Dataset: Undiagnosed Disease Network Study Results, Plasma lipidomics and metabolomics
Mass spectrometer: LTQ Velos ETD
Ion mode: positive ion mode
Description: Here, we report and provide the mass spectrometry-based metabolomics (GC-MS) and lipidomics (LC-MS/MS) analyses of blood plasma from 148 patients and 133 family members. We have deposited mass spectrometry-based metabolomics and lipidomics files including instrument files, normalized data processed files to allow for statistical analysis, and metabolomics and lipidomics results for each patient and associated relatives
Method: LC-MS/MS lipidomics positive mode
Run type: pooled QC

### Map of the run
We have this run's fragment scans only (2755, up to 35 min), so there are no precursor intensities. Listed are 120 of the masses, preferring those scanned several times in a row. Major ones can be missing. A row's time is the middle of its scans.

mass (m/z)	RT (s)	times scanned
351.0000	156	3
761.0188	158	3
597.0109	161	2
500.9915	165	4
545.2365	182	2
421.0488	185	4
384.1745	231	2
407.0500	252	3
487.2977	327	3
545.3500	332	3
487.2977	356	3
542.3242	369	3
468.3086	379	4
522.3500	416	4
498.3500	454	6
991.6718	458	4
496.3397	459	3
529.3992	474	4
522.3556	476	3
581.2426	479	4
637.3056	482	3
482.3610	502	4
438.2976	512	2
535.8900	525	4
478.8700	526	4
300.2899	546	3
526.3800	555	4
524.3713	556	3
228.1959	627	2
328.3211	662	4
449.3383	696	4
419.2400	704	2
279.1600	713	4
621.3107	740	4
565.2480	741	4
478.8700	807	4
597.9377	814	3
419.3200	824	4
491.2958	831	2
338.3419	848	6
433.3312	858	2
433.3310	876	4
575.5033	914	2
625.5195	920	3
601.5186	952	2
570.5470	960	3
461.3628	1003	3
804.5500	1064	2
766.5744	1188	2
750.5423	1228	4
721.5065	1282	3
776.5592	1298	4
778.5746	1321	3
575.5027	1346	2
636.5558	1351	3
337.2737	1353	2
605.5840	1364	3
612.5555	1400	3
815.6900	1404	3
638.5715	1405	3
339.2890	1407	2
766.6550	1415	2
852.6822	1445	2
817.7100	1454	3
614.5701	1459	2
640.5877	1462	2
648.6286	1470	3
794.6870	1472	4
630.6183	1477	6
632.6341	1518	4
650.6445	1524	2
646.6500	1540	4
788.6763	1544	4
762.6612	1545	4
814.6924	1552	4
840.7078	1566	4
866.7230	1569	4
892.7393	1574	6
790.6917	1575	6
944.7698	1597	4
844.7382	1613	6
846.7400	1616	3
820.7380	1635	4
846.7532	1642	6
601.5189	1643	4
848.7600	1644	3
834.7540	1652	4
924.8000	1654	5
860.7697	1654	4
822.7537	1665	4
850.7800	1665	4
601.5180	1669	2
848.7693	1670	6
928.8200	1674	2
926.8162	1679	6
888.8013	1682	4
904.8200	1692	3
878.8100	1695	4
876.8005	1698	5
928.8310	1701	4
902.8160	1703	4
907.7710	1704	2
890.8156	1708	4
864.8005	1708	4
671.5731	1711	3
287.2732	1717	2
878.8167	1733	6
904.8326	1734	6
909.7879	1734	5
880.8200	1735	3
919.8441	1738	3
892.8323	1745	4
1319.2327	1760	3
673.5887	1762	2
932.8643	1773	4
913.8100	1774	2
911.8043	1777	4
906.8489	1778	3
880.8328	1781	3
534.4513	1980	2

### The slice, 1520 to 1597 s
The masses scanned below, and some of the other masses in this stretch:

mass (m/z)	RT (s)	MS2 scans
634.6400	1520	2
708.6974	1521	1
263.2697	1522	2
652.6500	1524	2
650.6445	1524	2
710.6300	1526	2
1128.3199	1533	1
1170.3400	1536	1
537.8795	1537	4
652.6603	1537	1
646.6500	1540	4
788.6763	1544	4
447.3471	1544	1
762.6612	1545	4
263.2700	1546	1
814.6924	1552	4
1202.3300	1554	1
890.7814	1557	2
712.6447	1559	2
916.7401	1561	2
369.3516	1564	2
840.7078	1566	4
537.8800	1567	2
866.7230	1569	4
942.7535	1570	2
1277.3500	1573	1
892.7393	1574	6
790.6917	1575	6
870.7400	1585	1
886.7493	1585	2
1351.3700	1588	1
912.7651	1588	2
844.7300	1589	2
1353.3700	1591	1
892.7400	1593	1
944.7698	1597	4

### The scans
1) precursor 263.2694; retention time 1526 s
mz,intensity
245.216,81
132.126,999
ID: Ion formula probably C14H35N2O2+. A better scan would help confirm this.

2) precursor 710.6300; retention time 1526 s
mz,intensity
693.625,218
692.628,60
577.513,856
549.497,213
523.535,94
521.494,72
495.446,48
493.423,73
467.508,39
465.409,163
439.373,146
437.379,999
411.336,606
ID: Composition C43H84NO6+; not identified further. A better scan would help confirm this. Much of the strong signal is not assigned to this ion.

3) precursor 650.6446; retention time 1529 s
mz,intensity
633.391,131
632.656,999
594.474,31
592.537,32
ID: Ion formula probably C42H84NO3+. Much of the strong signal is not assigned to this ion.

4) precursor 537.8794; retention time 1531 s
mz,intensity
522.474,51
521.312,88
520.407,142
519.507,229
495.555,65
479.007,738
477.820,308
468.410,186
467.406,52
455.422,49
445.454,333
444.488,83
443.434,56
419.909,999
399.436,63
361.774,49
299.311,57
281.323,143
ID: Reads as inorganic or metal-containing ion. A better scan would help confirm this.

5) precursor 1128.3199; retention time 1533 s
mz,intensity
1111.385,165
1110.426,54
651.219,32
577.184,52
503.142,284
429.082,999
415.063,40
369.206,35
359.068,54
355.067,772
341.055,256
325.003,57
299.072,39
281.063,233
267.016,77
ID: Reads as siloxane background ion. A better scan would help confirm this.

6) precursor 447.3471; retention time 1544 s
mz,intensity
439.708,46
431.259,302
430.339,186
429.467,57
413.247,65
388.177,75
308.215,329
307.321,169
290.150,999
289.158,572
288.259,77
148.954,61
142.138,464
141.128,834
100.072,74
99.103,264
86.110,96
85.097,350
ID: Ion formula probably C28H47O4+.

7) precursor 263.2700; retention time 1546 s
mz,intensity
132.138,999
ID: Ion formula probably C14H35N2O2+.
Annotated peaks: 132.138 C7H18NO+

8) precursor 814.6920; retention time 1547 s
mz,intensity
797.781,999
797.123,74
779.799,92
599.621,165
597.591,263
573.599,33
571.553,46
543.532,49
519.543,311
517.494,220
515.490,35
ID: Composition C51H92NO6+; not identified further. A better scan would help confirm this. Much of the strong signal is not assigned to this ion.

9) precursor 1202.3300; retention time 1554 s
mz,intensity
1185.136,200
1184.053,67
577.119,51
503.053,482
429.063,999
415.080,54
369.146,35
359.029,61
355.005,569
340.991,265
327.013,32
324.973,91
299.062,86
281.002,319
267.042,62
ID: Reads as siloxane background ion. A better scan would help confirm this.

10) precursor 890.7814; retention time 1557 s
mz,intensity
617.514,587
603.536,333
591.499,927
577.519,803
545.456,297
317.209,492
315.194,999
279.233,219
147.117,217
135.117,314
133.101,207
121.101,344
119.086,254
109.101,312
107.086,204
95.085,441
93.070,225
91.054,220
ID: Composition C55H104NO7+; not identified further. Likely class: Glycerolipids.
Annotated peaks: 91.054 C7H7+; 93.070 C7H9+; 95.085 C7H11+; 107.086 C8H11+; 109.101 C8H13+; 119.086 C9H11+; 121.101 C9H13+; 133.101 C10H13+; 135.117 C10H15+; 147.117 C11H15+; 279.233 C18H31O2+; 545.456 C35H61O4+; 577.519 C37H69O4+; 591.499 C37H67O5+; 603.536 C39H71O4+; 617.514 C39H69O5+

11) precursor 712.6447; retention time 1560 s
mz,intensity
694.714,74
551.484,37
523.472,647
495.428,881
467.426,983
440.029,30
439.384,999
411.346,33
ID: Composition C43H86NO6+; not identified further.

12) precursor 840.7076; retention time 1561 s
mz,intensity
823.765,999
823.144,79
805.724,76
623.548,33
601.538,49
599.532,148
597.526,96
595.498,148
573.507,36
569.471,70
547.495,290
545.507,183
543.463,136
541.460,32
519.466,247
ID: Ion formula probably C53H94NO6+.

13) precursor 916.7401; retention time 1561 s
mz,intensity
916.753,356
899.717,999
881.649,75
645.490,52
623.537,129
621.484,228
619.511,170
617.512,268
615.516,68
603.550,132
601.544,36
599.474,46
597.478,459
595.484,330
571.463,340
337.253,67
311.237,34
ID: Composition C59H98NO6+; not identified further.

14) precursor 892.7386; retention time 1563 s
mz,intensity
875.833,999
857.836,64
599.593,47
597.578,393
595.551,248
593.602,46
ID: Ion formula probably C57H98NO6+. Much of the strong signal is not assigned to this ion.

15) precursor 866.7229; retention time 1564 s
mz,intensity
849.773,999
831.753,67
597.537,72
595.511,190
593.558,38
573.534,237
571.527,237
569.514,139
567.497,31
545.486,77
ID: Composition C55H96NO6+; not identified further. A better scan would help confirm this. Much of the strong signal is not assigned to this ion.

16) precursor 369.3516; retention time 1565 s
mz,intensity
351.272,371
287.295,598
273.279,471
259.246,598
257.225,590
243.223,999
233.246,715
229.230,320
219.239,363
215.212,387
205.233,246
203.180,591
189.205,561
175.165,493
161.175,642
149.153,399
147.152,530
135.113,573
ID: Composition C27H45+; not identified further. A better scan would help confirm this. Much of the strong signal is not assigned to this ion.

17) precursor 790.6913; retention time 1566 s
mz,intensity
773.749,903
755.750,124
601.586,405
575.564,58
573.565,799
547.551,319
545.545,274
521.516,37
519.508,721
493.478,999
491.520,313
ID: Ion formula probably C49H92NO6+. A better scan would help confirm this.

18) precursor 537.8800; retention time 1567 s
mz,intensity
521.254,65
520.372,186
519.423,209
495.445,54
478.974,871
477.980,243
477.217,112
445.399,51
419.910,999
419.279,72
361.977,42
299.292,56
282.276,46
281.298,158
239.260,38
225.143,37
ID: Reads as inorganic or metal-containing ion. A better scan would help confirm this.

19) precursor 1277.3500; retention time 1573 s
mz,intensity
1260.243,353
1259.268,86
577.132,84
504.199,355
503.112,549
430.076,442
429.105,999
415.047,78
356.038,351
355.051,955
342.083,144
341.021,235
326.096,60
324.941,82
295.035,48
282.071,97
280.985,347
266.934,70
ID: Reads as siloxane background ion. A better scan would help confirm this.

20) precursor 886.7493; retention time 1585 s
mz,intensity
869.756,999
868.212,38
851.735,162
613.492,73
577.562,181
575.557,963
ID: Ion formula probably C55H100NO7+. A better scan would help confirm this.

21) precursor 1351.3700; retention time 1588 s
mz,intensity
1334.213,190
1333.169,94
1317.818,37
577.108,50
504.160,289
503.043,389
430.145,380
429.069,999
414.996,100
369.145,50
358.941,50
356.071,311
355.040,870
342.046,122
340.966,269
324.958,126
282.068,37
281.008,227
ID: Reads as siloxane background ion. A better scan would help confirm this.

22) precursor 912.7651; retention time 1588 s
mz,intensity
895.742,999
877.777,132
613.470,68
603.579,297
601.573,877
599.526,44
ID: Ion formula probably C57H102NO7+.
Annotated peaks: 599.526 C36H71O6+; 601.573 C44H73+; 895.742 C57H99O7+ (loss of NH3)

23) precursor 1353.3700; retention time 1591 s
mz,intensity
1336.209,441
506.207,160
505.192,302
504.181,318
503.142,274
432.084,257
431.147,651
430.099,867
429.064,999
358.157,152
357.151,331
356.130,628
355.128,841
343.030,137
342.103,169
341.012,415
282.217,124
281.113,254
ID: Reads as siloxane background ion. A better scan would help confirm this.

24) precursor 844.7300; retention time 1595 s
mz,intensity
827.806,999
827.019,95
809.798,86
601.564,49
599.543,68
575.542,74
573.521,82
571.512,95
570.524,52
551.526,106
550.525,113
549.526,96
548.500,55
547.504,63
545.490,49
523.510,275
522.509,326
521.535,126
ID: Composition C53H96NO6+; not identified further. What was isolated is the M+2 isotope of that ion.

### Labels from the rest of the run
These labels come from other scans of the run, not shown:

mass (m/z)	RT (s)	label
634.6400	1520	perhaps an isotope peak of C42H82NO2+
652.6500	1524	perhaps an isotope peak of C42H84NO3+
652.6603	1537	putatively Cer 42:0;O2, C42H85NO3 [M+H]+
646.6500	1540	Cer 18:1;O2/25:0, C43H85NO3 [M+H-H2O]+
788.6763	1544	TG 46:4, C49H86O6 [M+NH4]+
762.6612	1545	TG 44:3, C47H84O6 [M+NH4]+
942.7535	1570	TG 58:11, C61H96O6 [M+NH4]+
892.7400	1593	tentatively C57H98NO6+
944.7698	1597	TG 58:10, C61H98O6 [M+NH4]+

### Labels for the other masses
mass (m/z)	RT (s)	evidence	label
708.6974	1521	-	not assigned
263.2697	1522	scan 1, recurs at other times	tentatively C14H35N2O2+ (perhaps background, or a peak's tail)
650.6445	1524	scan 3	tentatively C42H84NO3+ (the spectrum may be mixed)
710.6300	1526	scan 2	probably C43H84NO6+ (the spectrum may be mixed)
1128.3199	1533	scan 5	probably a siloxane background ion
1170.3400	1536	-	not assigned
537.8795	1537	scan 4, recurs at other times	probably an inorganic or metal-containing ion (perhaps background, or a peak's tail)
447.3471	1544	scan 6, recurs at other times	tentatively C28H47O4+ (perhaps background, or a peak's tail)
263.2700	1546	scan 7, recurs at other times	tentatively C14H35N2O2+ (perhaps background, or a peak's tail)
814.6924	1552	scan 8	probably C51H92NO6+ (the spectrum may be mixed)
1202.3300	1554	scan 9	probably a siloxane background ion
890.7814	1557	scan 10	C55H104NO7+
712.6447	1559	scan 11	probably C43H86NO6+
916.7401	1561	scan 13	probably C59H98NO6+
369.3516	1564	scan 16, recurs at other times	probably C27H45+ (the spectrum may be mixed) (perhaps background, or a peak's tail)
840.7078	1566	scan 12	tentatively C53H94NO6+
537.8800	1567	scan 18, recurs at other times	probably an inorganic or metal-containing ion (perhaps background, or a peak's tail)
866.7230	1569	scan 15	probably C55H96NO6+ (the spectrum may be mixed)
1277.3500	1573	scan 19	probably a siloxane background ion
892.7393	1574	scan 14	tentatively C57H98NO6+ (the spectrum may be mixed)
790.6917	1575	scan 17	tentatively C49H92NO6+
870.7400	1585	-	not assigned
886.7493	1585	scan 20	tentatively C55H100NO7+
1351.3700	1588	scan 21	probably a siloxane background ion
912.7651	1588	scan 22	tentatively C57H102NO7+
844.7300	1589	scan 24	perhaps an isotope peak of C53H96NO6+
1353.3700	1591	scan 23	probably a siloxane background ion